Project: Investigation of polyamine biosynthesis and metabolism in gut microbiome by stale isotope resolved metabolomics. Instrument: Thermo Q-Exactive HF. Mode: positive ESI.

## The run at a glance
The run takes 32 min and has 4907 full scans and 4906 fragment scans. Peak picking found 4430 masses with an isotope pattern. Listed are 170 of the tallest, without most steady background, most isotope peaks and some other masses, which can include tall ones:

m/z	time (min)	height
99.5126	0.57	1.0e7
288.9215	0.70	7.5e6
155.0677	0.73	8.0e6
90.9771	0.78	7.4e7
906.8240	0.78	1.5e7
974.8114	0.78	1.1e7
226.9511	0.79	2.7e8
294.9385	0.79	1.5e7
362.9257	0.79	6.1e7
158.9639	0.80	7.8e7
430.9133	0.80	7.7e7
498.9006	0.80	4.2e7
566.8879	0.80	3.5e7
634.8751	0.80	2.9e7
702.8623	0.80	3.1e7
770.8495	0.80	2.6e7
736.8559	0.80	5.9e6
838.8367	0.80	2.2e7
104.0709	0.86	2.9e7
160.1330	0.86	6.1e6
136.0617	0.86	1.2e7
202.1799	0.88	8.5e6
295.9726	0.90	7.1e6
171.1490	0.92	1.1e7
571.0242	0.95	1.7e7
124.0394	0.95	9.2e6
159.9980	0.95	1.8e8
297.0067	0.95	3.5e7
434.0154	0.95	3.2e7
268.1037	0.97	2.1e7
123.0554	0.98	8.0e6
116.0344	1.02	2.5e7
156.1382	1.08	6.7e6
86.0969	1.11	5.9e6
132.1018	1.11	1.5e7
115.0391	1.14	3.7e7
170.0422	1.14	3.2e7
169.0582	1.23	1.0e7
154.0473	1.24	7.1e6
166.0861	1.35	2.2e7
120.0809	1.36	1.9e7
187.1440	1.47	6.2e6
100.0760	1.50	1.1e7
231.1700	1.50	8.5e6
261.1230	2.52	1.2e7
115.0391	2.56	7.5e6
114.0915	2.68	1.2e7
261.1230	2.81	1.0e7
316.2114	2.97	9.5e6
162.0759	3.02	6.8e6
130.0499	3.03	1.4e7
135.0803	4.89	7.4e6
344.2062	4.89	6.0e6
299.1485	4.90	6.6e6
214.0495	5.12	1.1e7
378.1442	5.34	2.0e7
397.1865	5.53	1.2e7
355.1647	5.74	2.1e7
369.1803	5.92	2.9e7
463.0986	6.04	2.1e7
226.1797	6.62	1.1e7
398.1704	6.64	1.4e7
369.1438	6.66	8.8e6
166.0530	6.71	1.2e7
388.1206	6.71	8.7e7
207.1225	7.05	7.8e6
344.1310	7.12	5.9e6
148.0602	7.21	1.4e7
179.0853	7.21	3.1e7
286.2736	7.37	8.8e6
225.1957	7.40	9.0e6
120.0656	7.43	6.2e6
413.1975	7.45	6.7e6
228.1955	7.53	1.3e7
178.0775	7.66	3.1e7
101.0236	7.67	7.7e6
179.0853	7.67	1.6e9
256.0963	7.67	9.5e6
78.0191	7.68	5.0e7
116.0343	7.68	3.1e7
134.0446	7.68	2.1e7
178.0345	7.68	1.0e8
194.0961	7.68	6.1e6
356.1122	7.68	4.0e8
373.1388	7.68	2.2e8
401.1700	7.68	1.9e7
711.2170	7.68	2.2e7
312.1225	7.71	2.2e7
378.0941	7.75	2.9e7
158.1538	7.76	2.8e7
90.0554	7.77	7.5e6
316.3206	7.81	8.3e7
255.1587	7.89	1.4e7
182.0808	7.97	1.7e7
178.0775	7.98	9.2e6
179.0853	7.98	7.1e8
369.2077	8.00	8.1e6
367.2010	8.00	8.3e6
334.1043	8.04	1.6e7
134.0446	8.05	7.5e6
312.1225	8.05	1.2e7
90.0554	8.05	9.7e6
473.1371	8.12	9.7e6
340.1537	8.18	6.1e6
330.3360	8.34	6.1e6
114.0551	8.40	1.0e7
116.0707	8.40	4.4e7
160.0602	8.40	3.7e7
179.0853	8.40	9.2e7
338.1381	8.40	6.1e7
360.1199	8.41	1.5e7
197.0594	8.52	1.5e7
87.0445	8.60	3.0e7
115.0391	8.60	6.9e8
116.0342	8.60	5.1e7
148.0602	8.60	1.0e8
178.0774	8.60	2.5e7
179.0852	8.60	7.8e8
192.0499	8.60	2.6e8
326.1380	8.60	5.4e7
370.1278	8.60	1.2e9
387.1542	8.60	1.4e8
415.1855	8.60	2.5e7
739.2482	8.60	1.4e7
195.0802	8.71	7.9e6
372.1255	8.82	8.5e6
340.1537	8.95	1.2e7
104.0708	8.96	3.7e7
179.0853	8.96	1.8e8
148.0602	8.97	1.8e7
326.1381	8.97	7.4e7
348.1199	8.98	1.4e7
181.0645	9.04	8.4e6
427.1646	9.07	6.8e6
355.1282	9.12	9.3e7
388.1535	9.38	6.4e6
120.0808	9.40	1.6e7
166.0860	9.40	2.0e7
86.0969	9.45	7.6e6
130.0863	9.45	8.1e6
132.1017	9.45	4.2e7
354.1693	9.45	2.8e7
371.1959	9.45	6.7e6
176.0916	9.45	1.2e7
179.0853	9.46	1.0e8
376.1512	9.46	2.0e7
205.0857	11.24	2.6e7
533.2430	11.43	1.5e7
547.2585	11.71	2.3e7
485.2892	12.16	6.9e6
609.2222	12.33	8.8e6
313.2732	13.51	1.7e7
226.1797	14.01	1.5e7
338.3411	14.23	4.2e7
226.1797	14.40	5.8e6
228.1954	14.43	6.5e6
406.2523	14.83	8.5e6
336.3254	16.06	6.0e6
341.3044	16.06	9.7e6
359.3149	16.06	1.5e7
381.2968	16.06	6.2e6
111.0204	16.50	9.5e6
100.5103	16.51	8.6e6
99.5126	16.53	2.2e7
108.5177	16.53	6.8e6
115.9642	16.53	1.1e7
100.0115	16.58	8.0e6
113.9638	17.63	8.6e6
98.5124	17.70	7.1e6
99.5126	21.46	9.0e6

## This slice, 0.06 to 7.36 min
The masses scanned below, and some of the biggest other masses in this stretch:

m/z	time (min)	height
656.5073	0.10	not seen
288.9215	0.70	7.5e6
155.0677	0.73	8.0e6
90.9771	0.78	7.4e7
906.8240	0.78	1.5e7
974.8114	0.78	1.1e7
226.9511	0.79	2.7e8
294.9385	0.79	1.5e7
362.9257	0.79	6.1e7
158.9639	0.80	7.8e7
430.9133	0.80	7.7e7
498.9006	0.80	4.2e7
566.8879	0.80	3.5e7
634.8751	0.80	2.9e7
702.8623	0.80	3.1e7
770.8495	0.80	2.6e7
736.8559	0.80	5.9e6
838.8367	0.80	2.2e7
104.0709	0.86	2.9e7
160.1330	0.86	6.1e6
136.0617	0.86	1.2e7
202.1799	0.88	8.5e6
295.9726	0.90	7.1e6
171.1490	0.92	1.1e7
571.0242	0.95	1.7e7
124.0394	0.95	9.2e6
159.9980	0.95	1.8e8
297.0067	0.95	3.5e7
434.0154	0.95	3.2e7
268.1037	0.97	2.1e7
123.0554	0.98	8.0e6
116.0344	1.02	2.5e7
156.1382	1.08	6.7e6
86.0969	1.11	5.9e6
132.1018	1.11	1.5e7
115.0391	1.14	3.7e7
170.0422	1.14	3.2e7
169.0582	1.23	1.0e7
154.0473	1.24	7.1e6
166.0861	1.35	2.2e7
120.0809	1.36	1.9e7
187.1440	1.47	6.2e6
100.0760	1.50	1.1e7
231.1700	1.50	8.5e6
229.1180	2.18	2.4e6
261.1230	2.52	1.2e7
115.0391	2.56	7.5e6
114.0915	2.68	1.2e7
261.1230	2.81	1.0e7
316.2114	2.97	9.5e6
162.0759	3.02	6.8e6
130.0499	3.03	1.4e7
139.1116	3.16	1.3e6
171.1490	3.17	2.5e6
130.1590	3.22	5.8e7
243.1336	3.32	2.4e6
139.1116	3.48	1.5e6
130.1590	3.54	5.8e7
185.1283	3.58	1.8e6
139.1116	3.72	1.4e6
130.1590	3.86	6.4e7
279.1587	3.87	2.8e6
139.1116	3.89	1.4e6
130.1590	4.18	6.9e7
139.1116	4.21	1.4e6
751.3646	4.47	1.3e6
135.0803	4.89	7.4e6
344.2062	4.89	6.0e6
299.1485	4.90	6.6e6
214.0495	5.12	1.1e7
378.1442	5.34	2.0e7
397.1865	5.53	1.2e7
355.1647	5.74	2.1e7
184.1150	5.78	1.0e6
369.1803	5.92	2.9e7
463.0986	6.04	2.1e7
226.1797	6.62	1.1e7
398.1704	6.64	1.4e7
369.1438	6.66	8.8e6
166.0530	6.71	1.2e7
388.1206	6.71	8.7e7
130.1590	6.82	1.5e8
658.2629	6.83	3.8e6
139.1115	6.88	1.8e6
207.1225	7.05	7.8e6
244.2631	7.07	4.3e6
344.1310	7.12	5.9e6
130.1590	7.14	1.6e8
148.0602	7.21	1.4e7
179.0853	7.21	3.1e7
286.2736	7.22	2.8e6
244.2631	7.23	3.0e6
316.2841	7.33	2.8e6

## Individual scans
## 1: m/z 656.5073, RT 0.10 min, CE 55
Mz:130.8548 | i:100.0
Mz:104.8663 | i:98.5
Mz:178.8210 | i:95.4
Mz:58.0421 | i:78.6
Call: Likely inorganic or metal-containing ion. Confidence 0.65.

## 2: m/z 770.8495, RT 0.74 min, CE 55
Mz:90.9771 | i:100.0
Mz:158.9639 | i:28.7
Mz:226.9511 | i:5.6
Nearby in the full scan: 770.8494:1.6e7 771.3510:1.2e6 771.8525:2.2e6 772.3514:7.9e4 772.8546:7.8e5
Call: Likely salt cluster ion. Confidence 0.88.

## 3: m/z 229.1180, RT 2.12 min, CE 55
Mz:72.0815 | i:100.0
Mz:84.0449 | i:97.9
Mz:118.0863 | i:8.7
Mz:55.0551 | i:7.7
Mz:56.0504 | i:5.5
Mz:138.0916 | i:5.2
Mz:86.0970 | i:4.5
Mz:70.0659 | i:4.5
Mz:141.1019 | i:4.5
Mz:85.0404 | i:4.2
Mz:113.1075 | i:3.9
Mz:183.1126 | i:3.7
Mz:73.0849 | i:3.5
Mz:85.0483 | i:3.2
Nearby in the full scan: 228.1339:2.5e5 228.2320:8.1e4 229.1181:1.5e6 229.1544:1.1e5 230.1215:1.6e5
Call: C10H17N2O4+; most likely C10H16N2O4 as [M+H]+. No structure assigned. Confidence 0.75. Class: Carboxylic acids and derivatives.
Peak assignments:
141.1019 = C7H13N2O+ (loss of C3H4O3)
138.0916 = C8H12NO+ (loss of C2H5NO3)
118.0863 = C5H12NO2+
86.0970 = C5H12N+
85.0404 = C3H5N2O+
84.0449 = C4H6NO+
72.0815 = C4H10N+
70.0659 = C4H8N+
56.0504 = C3H6N+
55.0551 = C4H7+
Ranked candidates:
H-glu-val-oh, CC(C)C(NC(=O)C(N)CCC(=O)O)C(=O)O as [M+H-H2O]+, p=0.07
3-(3,6-dioxo-5-propan-2-ylpiperazin-2-yl)propanoic acid, CC(C)C1NC(=O)C(CCC(=O)O)NC1=O as [M+H]+, p=0.05
Pyroglutamylvaline, CC(C)C(NC(=O)C1CCC(=O)N1)C(=O)O as [M+H]+, p=0.04
not listed, p=0.84

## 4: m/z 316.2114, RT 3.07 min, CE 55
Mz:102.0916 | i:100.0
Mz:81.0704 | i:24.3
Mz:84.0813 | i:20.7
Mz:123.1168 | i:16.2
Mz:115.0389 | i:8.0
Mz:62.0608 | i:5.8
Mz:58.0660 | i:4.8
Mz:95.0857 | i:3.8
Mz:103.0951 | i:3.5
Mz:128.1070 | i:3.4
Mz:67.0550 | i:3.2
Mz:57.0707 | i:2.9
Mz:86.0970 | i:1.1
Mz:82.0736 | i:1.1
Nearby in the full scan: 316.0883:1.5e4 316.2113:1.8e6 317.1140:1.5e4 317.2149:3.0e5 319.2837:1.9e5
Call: C16H30NO5+; most likely C16H29NO5 as [M+H]+. No structure assigned. Confidence 0.85.
Peak assignments:
123.1168 = C9H15+
115.0389 = C5H7O3+
102.0916 = C5H12NO+
84.0813 = C5H10N+
81.0704 = C6H9+
62.0608 = C2H8NO+
58.0660 = C3H8N+

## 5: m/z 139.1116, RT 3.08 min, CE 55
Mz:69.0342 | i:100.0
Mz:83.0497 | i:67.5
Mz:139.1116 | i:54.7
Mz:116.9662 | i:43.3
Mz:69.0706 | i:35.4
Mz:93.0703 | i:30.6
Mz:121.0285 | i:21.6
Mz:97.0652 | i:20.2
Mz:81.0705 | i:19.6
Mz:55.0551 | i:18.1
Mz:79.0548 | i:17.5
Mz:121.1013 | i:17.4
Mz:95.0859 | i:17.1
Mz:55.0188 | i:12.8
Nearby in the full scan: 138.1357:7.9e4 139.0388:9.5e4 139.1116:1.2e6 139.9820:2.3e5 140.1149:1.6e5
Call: Ion formula C9H15O+; adduct and structure open. Possibly formed in the source. Confidence 1.00.
Peak assignments:
139.1116 = C9H15O+ (precursor)
121.1013 = C9H13+ (loss of H2O)
97.0652 = C6H9O+ (loss of C3H6)
95.0859 = C7H11+ (loss of C2H4O)
93.0703 = C7H9+ (loss of C2H6O)
83.0497 = C5H7O+ (loss of C4H8)
81.0705 = C6H9+ (loss of C3H6O)
79.0548 = C6H7+ (loss of C3H8O)
69.0706 = C5H9+ (loss of C4H6O)
69.0342 = C4H5O+ (loss of C5H10)
55.0551 = C4H7+ (loss of C5H8O)
55.0188 = C3H3O+ (loss of C6H12)

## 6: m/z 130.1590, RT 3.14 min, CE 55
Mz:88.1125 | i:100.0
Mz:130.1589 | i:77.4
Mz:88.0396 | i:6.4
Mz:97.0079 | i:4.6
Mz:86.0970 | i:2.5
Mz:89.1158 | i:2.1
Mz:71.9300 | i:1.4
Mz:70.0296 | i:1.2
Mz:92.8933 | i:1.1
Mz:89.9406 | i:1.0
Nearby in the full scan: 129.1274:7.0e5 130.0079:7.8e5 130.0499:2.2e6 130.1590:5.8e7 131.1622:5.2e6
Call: Ion formula C8H20N+; adduct and structure open. Confidence 1.00. Class: Organonitrogen compounds.
Peak assignments:
130.1589 = C8H20N+ (precursor)
88.1125 = C5H14N+ (loss of C3H6)

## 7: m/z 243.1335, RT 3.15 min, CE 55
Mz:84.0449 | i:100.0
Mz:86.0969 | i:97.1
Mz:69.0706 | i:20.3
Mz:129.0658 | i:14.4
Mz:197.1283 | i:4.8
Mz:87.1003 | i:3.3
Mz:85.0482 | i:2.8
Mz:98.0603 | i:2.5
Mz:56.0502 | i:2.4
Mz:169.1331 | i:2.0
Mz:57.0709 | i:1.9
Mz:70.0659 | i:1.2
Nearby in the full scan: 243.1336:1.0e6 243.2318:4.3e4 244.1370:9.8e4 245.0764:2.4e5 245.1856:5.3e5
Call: Ion formula C11H19N2O4+; adduct and structure open. Confidence 1.00. Class: Carboxylic acids and derivatives.
Peak assignments:
197.1283 = C10H17N2O2+ (loss of CH2O2)
129.0658 = C5H9N2O2+
86.0969 = C5H12N+
84.0449 = C4H6NO+
69.0706 = C5H9+

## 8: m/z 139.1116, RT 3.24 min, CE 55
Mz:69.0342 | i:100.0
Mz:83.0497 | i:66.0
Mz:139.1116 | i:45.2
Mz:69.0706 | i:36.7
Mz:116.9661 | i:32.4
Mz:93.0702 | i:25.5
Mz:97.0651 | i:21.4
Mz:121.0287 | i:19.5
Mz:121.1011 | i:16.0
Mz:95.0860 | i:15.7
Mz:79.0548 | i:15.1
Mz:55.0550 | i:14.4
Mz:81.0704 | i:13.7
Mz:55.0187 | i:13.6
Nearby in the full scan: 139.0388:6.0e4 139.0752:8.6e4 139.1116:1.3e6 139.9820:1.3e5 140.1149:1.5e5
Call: C9H15O+; most likely C9H14O as [M+H]+. No structure assigned. Confidence 0.95.
Peak assignments:
139.1116 = C9H15O+ (precursor)
121.1011 = C9H13+ (loss of H2O)
97.0651 = C6H9O+ (loss of C3H6)
95.0860 = C7H11+ (loss of C2H4O)
93.0702 = C7H9+ (loss of C2H6O)
83.0497 = C5H7O+ (loss of C4H8)
81.0704 = C6H9+ (loss of C3H6O)
79.0548 = C6H7+ (loss of C3H8O)
69.0706 = C5H9+ (loss of C4H6O)
69.0342 = C4H5O+ (loss of C5H10)
55.0550 = C4H7+ (loss of C5H8O)
55.0187 = C3H3O+ (loss of C6H12)
Ranked candidates for C9H14O [M+H]+:
3,6-dimethylhept-5-en-1-yn-3-ol, C#CC(C)(O)CC=C(C)C, p=0.05
Isophorone, CC1=CC(=O)CC(C)(C)C1, p=0.05
not listed, p=0.90

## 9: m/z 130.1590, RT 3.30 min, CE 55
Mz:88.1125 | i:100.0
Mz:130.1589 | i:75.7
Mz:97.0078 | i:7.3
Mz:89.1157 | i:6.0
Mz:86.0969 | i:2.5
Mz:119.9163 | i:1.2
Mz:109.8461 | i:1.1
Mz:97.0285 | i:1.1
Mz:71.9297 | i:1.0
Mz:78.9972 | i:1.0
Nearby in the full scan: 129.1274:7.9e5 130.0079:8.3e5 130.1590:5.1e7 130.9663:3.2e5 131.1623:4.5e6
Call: Ion formula C8H20N+; adduct and structure open. Confidence 1.00. Class: Organonitrogen compounds.
Peak assignments:
130.1589 = C8H20N+ (precursor)
88.1125 = C5H14N+ (loss of C3H6)

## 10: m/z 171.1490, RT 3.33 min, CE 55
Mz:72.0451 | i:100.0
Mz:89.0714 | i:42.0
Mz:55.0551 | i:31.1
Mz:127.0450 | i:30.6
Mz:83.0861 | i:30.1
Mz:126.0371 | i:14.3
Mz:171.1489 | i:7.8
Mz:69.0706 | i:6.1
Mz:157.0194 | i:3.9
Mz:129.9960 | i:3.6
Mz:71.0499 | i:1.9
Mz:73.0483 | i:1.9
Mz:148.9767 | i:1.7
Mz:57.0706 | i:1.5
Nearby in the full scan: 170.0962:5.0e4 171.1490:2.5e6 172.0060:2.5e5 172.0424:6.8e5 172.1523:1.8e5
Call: C9H19N2O+; most likely C9H18N2O as [M+H]+. No structure assigned. Confidence 0.96.
Peak assignments:
171.1489 = C9H19N2O+ (precursor)
89.0714 = C3H9N2O+ (loss of C6H10)
83.0861 = C6H11+ (loss of C3H8N2O)
72.0451 = C3H6NO+ (loss of C6H13N)
69.0706 = C5H9+
55.0551 = C4H7+
Ranked candidates for C9H18N2O [M+H]+:
3-Cyclohexyl-1,1-dimethylurea, CN(C)C(=O)NC1CCCCC1, p=0.25
not listed, p=0.75

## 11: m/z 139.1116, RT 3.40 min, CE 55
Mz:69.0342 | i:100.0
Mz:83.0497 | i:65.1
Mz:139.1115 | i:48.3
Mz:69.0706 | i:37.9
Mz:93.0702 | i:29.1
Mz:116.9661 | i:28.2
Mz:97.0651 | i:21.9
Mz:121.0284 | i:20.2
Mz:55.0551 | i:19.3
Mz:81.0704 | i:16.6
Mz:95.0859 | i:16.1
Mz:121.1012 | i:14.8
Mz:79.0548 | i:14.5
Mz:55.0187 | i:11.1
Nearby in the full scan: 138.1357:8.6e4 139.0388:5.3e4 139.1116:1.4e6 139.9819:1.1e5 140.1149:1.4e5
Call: C9H15O+; most likely C9H14O as [M+H]+. No structure assigned. Confidence 0.95.
Peak assignments:
139.1115 = C9H15O+ (precursor)
121.1012 = C9H13+ (loss of H2O)
97.0651 = C6H9O+ (loss of C3H6)
95.0859 = C7H11+ (loss of C2H4O)
93.0702 = C7H9+ (loss of C2H6O)
83.0497 = C5H7O+ (loss of C4H8)
81.0704 = C6H9+ (loss of C3H6O)
79.0548 = C6H7+ (loss of C3H8O)
69.0706 = C5H9+ (loss of C4H6O)
69.0342 = C4H5O+ (loss of C5H10)
55.0551 = C4H7+ (loss of C5H8O)
55.0187 = C3H3O+ (loss of C6H12)
Ranked candidates for C9H14O [M+H]+:
3,6-dimethylhept-5-en-1-yn-3-ol, C#CC(C)(O)CC=C(C)C, p=0.05
Isophorone, CC1=CC(=O)CC(C)(C)C1, p=0.05
not listed, p=0.90

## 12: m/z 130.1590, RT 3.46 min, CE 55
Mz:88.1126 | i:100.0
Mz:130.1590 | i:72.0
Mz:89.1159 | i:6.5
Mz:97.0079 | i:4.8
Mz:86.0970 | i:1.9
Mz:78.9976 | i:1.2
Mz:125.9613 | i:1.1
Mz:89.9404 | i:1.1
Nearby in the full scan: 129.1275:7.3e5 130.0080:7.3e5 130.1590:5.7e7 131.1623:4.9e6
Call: Ion formula C8H20N+; adduct and structure open. Confidence 1.00. Class: Organonitrogen compounds.
Peak assignments:
130.1590 = C8H20N+ (precursor)
88.1126 = C5H14N+ (loss of C3H6)

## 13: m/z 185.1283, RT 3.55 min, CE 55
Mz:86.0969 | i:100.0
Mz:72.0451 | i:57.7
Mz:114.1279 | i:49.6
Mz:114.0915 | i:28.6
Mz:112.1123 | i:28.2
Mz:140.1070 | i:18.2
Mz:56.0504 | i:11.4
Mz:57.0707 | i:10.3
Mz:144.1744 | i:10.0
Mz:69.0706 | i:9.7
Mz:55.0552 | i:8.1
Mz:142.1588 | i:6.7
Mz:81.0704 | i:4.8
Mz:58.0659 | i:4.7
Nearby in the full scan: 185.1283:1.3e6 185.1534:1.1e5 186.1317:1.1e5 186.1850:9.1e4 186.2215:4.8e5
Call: C9H17N2O2+; most likely C9H16N2O2 as [M+H]+. No structure assigned. Confidence 0.93. Class: Carboxylic acids and derivatives.
Peak assignments:
140.1070 = C8H14NO+ (loss of CH3NO)
114.1279 = C7H16N+ (loss of C2HNO2)
114.0915 = C6H12NO+ (loss of C3H5NO)
112.1123 = C7H14N+ (loss of C2H3NO2)
86.0969 = C5H12N+ (loss of C4H5NO2)
81.0704 = C6H9+
72.0451 = C3H6NO+
69.0706 = C5H9+
58.0659 = C3H8N+
57.0707 = C4H9+
56.0504 = C3H6N+
55.0552 = C4H7+
Ranked candidates for C9H16N2O2 [M+H]+:
3-[(2S)-Butan-2-yl]-6-methylpiperazine-2,5-dione, CCC(C)C1NC(=O)C(C)NC1=O, p=0.32
3-methyl-6-(2-methylpropyl)piperazine-2,5-dione, CC(C)CC1NC(=O)C(C)NC1=O, p=0.07
not listed, p=0.61

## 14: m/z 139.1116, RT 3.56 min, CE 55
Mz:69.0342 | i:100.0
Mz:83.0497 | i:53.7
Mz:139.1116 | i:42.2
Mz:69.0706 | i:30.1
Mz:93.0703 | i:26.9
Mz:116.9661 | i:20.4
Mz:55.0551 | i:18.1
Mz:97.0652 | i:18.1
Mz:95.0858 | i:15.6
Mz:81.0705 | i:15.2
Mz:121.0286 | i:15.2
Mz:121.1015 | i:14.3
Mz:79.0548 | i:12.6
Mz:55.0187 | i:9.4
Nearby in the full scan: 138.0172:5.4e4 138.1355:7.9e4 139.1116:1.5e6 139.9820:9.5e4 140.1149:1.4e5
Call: C9H15O+; most likely C9H14O as [M+H]+. No structure assigned. Confidence 0.95.
Peak assignments:
139.1116 = C9H15O+ (precursor)
121.1015 = C9H13+ (loss of H2O)
97.0652 = C6H9O+ (loss of C3H6)
95.0858 = C7H11+ (loss of C2H4O)
93.0703 = C7H9+ (loss of C2H6O)
83.0497 = C5H7O+ (loss of C4H8)
81.0705 = C6H9+ (loss of C3H6O)
79.0548 = C6H7+ (loss of C3H8O)
69.0706 = C5H9+ (loss of C4H6O)
69.0342 = C4H5O+ (loss of C5H10)
55.0551 = C4H7+ (loss of C5H8O)
55.0187 = C3H3O+ (loss of C6H12)
Ranked candidates for C9H14O [M+H]+:
3,6-dimethylhept-5-en-1-yn-3-ol, C#CC(C)(O)CC=C(C)C, p=0.05
Isophorone, CC1=CC(=O)CC(C)(C)C1, p=0.05
not listed, p=0.90

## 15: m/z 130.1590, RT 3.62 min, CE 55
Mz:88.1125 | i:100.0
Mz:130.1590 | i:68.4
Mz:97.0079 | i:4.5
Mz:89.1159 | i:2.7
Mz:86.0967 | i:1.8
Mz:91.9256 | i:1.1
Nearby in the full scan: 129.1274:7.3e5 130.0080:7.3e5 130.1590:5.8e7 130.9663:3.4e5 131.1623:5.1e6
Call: Ion formula C8H20N+; adduct and structure open. Confidence 1.00. Class: Organonitrogen compounds.
Peak assignments:
130.1590 = C8H20N+ (precursor)
88.1125 = C5H14N+ (loss of C3H6)

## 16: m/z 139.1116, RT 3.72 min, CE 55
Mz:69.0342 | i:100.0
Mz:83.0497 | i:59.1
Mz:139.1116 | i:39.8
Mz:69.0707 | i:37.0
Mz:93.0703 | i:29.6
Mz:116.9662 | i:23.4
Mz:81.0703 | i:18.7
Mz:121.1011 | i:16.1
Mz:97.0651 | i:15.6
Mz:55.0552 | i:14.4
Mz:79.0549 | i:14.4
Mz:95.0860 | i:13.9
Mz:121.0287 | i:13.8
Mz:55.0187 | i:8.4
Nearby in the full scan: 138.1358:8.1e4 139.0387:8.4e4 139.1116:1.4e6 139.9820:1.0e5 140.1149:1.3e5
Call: C9H15O+; most likely C9H14O as [M+H]+. No structure assigned. Confidence 0.95.
Peak assignments:
139.1116 = C9H15O+ (precursor)
121.1011 = C9H13+ (loss of H2O)
97.0651 = C6H9O+ (loss of C3H6)
95.0860 = C7H11+ (loss of C2H4O)
93.0703 = C7H9+ (loss of C2H6O)
83.0497 = C5H7O+ (loss of C4H8)
81.0703 = C6H9+ (loss of C3H6O)
79.0549 = C6H7+ (loss of C3H8O)
69.0707 = C5H9+ (loss of C4H6O)
69.0342 = C4H5O+ (loss of C5H10)
55.0552 = C4H7+ (loss of C5H8O)
55.0187 = C3H3O+ (loss of C6H12)
Ranked candidates for C9H14O [M+H]+:
3,6-dimethylhept-5-en-1-yn-3-ol, C#CC(C)(O)CC=C(C)C, p=0.05
Isophorone, CC1=CC(=O)CC(C)(C)C1, p=0.05
not listed, p=0.90

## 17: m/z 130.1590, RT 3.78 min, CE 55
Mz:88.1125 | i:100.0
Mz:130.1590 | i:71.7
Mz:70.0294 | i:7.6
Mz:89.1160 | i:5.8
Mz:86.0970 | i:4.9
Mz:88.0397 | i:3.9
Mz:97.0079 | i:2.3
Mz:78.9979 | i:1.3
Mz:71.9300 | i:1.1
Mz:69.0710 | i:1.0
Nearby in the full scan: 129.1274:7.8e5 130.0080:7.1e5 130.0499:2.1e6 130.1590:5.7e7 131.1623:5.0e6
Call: Ion formula C8H20N+; adduct and structure open. Confidence 1.00. Class: Organonitrogen compounds.
Peak assignments:
130.1590 = C8H20N+ (precursor)
88.1125 = C5H14N+ (loss of C3H6)
86.0970 = C5H12N+ (loss of C3H8)

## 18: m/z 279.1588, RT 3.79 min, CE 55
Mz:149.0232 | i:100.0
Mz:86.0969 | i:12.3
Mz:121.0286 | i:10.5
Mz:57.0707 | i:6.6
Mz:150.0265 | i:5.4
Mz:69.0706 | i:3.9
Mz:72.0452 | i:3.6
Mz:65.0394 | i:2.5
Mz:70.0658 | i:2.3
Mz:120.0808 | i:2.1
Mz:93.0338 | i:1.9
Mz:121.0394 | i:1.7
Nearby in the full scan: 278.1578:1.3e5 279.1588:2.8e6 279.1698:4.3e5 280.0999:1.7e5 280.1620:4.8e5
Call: [M+H]+ of Dibutyl phthalate (C16H22O4); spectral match. CCCCOC(=O)c1ccccc1C(=O)OCCCC The isomer Diisobutyl phthalate (CC(C)COC(=O)c1ccccc1C(=O)OCC(C)C) fits about as well. Belongs to Benzenoids / Benzene and substituted derivatives.
Peak assignments:
149.0232 = C8H5O3+
121.0286 = C7H5O2+
93.0338 = C6H5O+
65.0394 = C5H5+
57.0707 = C4H9+

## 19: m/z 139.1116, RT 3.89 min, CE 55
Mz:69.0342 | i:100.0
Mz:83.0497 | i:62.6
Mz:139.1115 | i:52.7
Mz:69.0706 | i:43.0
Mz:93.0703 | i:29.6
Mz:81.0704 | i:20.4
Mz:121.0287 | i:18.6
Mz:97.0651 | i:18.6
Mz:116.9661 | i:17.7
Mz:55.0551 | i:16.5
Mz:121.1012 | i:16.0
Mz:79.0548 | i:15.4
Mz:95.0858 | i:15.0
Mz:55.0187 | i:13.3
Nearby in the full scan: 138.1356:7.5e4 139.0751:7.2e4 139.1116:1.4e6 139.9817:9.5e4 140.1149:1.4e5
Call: C9H15O+; most likely C9H14O as [M+H]+. No structure assigned. Confidence 0.95.
Peak assignments:
139.1115 = C9H15O+ (precursor)
121.1012 = C9H13+ (loss of H2O)
97.0651 = C6H9O+ (loss of C3H6)
95.0858 = C7H11+ (loss of C2H4O)
93.0703 = C7H9+ (loss of C2H6O)
83.0497 = C5H7O+ (loss of C4H8)
81.0704 = C6H9+ (loss of C3H6O)
79.0548 = C6H7+ (loss of C3H8O)
69.0706 = C5H9+ (loss of C4H6O)
69.0342 = C4H5O+ (loss of C5H10)
55.0551 = C4H7+ (loss of C5H8O)
55.0187 = C3H3O+ (loss of C6H12)
Ranked candidates for C9H14O [M+H]+:
3,6-dimethylhept-5-en-1-yn-3-ol, C#CC(C)(O)CC=C(C)C, p=0.05
Isophorone, CC1=CC(=O)CC(C)(C)C1, p=0.05
not listed, p=0.90

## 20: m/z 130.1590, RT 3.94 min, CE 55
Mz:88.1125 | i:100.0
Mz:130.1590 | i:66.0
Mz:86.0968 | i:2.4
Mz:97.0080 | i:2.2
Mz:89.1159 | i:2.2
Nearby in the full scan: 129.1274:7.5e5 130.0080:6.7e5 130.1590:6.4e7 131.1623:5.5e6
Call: Ion formula C8H20N+; adduct and structure open. Confidence 1.00. Class: Organonitrogen compounds.
Peak assignments:
130.1590 = C8H20N+ (precursor)
88.1125 = C5H14N+ (loss of C3H6)

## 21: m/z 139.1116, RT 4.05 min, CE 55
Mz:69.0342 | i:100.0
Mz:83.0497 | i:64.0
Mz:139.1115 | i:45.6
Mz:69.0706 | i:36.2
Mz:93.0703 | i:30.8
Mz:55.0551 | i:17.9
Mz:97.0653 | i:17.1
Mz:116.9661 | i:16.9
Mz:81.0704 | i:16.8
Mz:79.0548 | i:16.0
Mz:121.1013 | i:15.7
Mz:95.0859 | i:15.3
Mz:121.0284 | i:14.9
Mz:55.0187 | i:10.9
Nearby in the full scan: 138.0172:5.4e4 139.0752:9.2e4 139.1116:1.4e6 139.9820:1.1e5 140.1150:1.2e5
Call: C9H15O+; most likely C9H14O as [M+H]+. No structure assigned. Confidence 0.95.
Peak assignments:
139.1115 = C9H15O+ (precursor)
121.1013 = C9H13+ (loss of H2O)
97.0653 = C6H9O+ (loss of C3H6)
95.0859 = C7H11+ (loss of C2H4O)
93.0703 = C7H9+ (loss of C2H6O)
83.0497 = C5H7O+ (loss of C4H8)
81.0704 = C6H9+ (loss of C3H6O)
79.0548 = C6H7+ (loss of C3H8O)
69.0706 = C5H9+ (loss of C4H6O)
69.0342 = C4H5O+ (loss of C5H10)
55.0551 = C4H7+ (loss of C5H8O)
55.0187 = C3H3O+ (loss of C6H12)
Ranked candidates for C9H14O [M+H]+:
3,6-dimethylhept-5-en-1-yn-3-ol, C#CC(C)(O)CC=C(C)C, p=0.05
Isophorone, CC1=CC(=O)CC(C)(C)C1, p=0.05
not listed, p=0.90

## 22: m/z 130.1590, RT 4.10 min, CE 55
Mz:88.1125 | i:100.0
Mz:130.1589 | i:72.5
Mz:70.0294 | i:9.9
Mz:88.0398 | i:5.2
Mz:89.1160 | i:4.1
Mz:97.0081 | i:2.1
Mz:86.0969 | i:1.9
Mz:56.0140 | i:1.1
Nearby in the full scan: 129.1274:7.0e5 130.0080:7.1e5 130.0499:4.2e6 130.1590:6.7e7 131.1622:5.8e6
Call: Ion formula C8H20N+; adduct and structure open. Confidence 1.00. Class: Organonitrogen compounds.
Peak assignments:
130.1589 = C8H20N+ (precursor)
88.1125 = C5H14N+ (loss of C3H6)

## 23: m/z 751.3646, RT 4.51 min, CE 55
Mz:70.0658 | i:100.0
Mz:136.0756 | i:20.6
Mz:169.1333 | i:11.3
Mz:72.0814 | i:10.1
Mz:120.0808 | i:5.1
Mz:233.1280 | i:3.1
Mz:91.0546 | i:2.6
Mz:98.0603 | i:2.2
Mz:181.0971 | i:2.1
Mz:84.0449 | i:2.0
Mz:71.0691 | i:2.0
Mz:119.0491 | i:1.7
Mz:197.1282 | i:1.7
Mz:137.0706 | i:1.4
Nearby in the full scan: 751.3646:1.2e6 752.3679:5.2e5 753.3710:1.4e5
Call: Tentatively CC(C)C(NC(=O)C1CCCN1C(=O)C(N)Cc1ccc(O)cc1)C(=O)NC(CCC(=O)O)C(=O)N1CCCC1C(=O)NC(Cc1ccccc1)C(=O)O or a related isomer (C38H50N6O10, [M+H]+). Confidence 0.60. Class: Carboxylic acids and derivatives.
Peak assignments:
169.1333 = C9H17N2O+
136.0756 = C8H10NO+
120.0808 = C8H10N+
72.0814 = C4H10N+
70.0658 = C4H8N+

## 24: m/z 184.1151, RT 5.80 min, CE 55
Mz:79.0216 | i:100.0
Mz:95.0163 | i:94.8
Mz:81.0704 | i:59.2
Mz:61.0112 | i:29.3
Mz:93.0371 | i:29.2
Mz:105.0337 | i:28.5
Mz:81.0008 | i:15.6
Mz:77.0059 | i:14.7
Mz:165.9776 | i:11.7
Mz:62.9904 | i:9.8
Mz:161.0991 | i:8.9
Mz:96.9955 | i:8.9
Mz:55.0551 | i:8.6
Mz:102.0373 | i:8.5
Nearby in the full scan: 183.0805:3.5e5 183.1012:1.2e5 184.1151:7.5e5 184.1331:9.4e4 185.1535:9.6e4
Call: By mass alone: 81.0704 C6H9+. No confident formula. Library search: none.

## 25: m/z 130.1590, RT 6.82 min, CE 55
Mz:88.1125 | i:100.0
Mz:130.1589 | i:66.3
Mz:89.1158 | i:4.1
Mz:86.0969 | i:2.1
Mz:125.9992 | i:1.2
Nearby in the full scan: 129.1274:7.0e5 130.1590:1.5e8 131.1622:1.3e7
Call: Ion formula C8H20N+; adduct and structure open. Confidence 1.00. Class: Organonitrogen compounds.
Peak assignments:
130.1589 = C8H20N+ (precursor)
88.1125 = C5H14N+ (loss of C3H6)

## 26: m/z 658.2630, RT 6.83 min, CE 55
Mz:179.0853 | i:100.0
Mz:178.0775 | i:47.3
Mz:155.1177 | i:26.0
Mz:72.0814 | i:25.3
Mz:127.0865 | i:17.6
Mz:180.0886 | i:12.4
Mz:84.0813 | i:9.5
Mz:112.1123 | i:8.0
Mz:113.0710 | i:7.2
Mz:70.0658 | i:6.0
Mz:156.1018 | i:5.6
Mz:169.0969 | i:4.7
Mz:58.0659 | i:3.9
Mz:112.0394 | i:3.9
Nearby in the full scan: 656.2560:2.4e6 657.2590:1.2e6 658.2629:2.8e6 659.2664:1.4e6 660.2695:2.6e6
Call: By mass alone: 156.1018 C8H14NO2+, 155.1177 C8H15N2O+, 127.0865 C6H11N2O+, 113.0710 C5H9N2O+, 112.1123 C7H14N+, 84.0813 C5H10N+. No confident formula. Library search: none.

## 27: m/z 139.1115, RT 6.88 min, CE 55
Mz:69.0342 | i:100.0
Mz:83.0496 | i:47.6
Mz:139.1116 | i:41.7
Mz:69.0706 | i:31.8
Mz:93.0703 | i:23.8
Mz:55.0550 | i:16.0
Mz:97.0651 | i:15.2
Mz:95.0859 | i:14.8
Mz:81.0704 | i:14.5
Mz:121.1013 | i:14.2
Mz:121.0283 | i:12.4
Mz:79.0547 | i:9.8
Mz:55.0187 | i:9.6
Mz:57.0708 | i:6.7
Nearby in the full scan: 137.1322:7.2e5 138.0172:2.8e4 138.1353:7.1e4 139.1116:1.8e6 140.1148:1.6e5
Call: C9H15O+; most likely C9H14O as [M+H]+. No structure assigned. Confidence 0.94.
Peak assignments:
139.1116 = C9H15O+ (precursor)
121.1013 = C9H13+ (loss of H2O)
97.0651 = C6H9O+ (loss of C3H6)
95.0859 = C7H11+ (loss of C2H4O)
93.0703 = C7H9+ (loss of C2H6O)
83.0496 = C5H7O+ (loss of C4H8)
81.0704 = C6H9+ (loss of C3H6O)
79.0547 = C6H7+ (loss of C3H8O)
69.0706 = C5H9+ (loss of C4H6O)
69.0342 = C4H5O+ (loss of C5H10)
57.0708 = C4H9+ (loss of C5H6O)
55.0550 = C4H7+ (loss of C5H8O)
55.0187 = C3H3O+ (loss of C6H12)
Ranked candidates for C9H14O [M+H]+:
3,6-dimethylhept-5-en-1-yn-3-ol, C#CC(C)(O)CC=C(C)C, p=0.05
Isophorone, CC1=CC(=O)CC(C)(C)C1, p=0.05
not listed, p=0.90

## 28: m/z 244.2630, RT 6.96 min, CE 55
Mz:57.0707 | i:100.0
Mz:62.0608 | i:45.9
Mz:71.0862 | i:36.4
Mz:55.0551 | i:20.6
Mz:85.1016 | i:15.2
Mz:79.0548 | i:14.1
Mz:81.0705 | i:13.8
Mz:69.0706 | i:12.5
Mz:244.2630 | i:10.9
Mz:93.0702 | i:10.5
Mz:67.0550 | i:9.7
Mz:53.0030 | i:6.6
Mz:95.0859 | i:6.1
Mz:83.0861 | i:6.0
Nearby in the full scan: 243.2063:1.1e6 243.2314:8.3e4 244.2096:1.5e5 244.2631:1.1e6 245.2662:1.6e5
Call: C15H34NO+; most likely C15H33NO as [M+H]+. No structure assigned. Confidence 0.93.
Peak assignments:
244.2630 = C15H34NO+ (precursor)
95.0859 = C7H11+
85.1016 = C6H13+
83.0861 = C6H11+
81.0705 = C6H9+
71.0862 = C5H11+
69.0706 = C5H9+
67.0550 = C5H7+
62.0608 = C2H8NO+
57.0707 = C4H9+
55.0551 = C4H7+
Ranked candidates for C15H33NO [M+H]+:
2-(tridecan-2-ylamino)ethanol, CCCCCCCCCCCC(C)NCCO, p=0.15
not listed, p=0.85

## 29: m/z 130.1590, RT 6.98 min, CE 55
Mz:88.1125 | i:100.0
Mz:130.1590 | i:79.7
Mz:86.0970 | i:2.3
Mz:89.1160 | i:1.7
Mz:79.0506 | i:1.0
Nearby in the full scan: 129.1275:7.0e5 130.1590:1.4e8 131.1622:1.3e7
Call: Ion formula C8H20N+; adduct and structure open. Confidence 1.00. Class: Organonitrogen compounds.
Peak assignments:
130.1590 = C8H20N+ (precursor)
88.1125 = C5H14N+ (loss of C3H6)

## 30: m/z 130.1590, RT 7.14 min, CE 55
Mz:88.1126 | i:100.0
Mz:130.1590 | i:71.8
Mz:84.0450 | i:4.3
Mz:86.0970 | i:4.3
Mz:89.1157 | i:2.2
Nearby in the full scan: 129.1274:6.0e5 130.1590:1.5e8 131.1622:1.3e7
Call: Ion formula C8H20N+; adduct and structure open. Confidence 1.00. Class: Organonitrogen compounds.
Peak assignments:
130.1590 = C8H20N+ (precursor)
88.1126 = C5H14N+ (loss of C3H6)
86.0970 = C5H12N+ (loss of C3H8)

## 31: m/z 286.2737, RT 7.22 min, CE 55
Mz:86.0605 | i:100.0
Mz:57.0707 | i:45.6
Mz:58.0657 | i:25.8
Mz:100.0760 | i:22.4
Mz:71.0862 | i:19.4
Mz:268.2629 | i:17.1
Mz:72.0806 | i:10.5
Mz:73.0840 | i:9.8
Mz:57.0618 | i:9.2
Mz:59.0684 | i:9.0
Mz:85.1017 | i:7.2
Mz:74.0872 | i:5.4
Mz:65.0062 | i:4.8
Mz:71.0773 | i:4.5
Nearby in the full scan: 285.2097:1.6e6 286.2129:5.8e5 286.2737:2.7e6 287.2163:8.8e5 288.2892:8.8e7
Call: C17H36NO2+; most likely C17H35NO2 as [M+H]+. No structure assigned. Confidence 0.94.
Peak assignments:
100.0760 = C5H10NO+
86.0605 = C4H8NO+
85.1017 = C6H13+
72.0806 = C4H10N+
71.0862 = C5H11+
58.0657 = C3H8N+
57.0707 = C4H9+

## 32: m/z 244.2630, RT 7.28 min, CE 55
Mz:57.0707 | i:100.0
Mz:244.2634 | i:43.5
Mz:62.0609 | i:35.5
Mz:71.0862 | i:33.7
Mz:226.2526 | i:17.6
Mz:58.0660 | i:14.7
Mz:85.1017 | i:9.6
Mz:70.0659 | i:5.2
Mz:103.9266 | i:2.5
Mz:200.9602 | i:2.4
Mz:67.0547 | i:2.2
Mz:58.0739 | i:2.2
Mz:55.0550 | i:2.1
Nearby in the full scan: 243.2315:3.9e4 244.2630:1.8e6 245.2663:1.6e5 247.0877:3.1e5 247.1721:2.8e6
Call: C15H34NO+; most likely C15H33NO as [M+H]+. No structure assigned. Confidence 0.96.
Peak assignments:
244.2634 = C15H34NO+ (precursor)
226.2526 = C15H32N+ (loss of H2O)
85.1017 = C6H13+
71.0862 = C5H11+
70.0659 = C4H8N+
62.0609 = C2H8NO+
58.0660 = C3H8N+
57.0707 = C4H9+
Ranked candidates for C15H33NO [M+H]+:
2-(tridecan-2-ylamino)ethanol, CCCCCCCCCCCC(C)NCCO, p=0.15
not listed, p=0.85

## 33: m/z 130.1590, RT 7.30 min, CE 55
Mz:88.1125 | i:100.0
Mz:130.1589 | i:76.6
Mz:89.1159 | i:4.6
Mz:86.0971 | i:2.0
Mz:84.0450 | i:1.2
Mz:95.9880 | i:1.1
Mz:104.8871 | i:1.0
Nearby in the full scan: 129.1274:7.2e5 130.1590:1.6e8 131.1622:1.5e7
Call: Ion formula C8H20N+; adduct and structure open. Confidence 1.00. Class: Organonitrogen compounds.
Peak assignments:
130.1589 = C8H20N+ (precursor)
88.1125 = C5H14N+ (loss of C3H6)

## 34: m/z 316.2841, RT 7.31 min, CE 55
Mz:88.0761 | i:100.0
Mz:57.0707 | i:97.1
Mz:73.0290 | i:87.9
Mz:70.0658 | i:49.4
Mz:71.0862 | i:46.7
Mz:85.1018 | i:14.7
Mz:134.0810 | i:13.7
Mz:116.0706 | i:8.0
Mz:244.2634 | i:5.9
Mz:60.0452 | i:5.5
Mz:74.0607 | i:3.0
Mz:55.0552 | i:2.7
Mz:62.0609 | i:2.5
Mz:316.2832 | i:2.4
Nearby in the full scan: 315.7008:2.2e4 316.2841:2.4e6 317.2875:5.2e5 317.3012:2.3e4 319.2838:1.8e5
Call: Ion formula C18H38NO3+; adduct and structure open. Confidence 0.99.
Peak assignments:
316.2832 = C18H38NO3+ (precursor)
244.2634 = C15H34NO+ (loss of C3H4O2)
134.0810 = C5H12NO3+
116.0706 = C5H10NO2+
88.0761 = C4H10NO+
85.1018 = C6H13+
73.0290 = C3H5O2+
71.0862 = C5H11+
70.0658 = C4H8N+
60.0452 = C2H6NO+
57.0707 = C4H9+

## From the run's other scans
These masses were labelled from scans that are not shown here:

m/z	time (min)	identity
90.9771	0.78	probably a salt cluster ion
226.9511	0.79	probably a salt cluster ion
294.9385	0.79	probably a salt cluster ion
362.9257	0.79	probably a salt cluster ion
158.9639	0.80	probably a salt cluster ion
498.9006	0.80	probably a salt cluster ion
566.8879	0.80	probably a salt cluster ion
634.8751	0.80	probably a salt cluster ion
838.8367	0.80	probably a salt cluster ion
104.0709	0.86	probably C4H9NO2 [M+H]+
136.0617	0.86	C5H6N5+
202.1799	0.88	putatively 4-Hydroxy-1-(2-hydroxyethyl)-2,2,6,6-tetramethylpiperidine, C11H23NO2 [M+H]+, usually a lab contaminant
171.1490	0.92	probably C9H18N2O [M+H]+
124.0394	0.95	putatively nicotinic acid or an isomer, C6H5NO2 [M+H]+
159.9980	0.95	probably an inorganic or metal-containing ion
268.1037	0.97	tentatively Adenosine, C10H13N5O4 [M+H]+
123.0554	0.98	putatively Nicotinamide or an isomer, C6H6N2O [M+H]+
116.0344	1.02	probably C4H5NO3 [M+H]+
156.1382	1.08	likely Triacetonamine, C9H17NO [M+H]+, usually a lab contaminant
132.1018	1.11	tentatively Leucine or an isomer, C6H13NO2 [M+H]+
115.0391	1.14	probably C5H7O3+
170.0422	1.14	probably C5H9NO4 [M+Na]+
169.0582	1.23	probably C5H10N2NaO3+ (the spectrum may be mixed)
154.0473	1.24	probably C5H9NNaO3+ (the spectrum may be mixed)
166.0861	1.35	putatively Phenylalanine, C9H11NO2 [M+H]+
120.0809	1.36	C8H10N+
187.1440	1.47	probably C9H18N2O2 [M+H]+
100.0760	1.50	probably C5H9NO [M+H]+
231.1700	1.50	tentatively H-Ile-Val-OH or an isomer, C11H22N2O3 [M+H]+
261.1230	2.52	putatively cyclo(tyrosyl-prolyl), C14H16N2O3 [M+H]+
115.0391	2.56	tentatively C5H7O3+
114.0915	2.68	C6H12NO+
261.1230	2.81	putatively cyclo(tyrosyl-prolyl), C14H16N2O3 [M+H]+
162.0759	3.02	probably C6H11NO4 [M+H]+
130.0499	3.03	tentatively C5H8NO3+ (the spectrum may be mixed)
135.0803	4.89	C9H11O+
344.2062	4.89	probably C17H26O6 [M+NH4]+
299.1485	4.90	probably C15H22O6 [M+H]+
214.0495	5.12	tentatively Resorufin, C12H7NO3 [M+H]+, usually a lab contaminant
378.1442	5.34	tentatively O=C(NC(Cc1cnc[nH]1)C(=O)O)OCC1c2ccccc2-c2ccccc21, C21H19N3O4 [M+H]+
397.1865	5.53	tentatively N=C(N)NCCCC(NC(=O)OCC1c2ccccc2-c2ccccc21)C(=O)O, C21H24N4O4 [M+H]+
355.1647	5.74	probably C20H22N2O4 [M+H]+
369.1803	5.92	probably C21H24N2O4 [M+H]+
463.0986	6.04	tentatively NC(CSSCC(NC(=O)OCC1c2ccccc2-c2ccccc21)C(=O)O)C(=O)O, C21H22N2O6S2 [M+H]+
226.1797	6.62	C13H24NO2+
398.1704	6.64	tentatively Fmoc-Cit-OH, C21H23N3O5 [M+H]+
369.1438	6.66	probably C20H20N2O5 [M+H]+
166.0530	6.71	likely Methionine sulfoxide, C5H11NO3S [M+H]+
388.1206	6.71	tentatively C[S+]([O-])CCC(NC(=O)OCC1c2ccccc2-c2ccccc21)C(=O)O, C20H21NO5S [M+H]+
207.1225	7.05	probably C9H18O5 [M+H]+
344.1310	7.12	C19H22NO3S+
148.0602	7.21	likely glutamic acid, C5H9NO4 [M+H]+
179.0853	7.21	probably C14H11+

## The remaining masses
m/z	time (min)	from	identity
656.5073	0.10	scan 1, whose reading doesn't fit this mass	no label
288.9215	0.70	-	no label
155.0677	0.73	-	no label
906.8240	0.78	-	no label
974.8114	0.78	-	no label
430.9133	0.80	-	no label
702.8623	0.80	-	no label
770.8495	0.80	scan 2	probably a salt cluster ion
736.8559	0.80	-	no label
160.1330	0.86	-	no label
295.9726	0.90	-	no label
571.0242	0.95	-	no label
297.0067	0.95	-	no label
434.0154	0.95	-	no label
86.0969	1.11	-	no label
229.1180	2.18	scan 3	probably C10H16N2O4 [M+H]+
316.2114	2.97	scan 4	probably C16H29NO5 [M+H]+
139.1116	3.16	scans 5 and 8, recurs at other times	probably C9H14O [M+H]+ (perhaps background, or a peak's tail)
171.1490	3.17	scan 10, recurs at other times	probably C9H18N2O [M+H]+ (perhaps background, or a peak's tail)
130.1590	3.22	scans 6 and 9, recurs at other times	C8H20N+ (perhaps background, or a peak's tail)
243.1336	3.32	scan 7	C11H19N2O4+
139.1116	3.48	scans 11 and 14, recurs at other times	probably C9H14O [M+H]+ (perhaps background, or a peak's tail)
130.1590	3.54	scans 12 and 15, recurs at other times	C8H20N+ (perhaps background, or a peak's tail)
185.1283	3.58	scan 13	probably C9H16N2O2 [M+H]+
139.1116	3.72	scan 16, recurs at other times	probably C9H14O [M+H]+ (perhaps background, or a peak's tail)
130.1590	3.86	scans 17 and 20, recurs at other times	C8H20N+ (perhaps background, or a peak's tail)
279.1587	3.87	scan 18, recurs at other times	putatively Dibutyl phthalate or an isomer, C16H22O4 [M+H]+, usually a lab contaminant (perhaps background, or a peak's tail)
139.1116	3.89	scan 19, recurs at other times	probably C9H14O [M+H]+ (perhaps background, or a peak's tail)
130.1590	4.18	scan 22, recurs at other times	C8H20N+ (perhaps background, or a peak's tail)
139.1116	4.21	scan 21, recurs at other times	probably C9H14O [M+H]+ (perhaps background, or a peak's tail)
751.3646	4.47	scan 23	tentatively CC(C)C(NC(=O)C1CCCN1C(=O)C(N)Cc1ccc(O)cc1)C(=O)NC(CCC(=O)O)C(=O)N1CCCC1C(=O)NC(Cc1ccccc1)C(=O)O or an isomer, C38H50N6O10 [M+H]+
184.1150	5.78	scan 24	no label
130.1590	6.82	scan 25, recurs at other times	C8H20N+ (perhaps background, or a peak's tail)
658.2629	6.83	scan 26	no label
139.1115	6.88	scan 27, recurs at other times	probably C9H14O [M+H]+ (perhaps background, or a peak's tail)
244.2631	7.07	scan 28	probably C15H33NO [M+H]+
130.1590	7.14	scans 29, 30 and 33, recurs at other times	C8H20N+ (perhaps background, or a peak's tail)
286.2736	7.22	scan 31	probably C17H35NO2 [M+H]+
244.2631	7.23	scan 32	probably C15H33NO [M+H]+
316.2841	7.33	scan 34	C18H38NO3+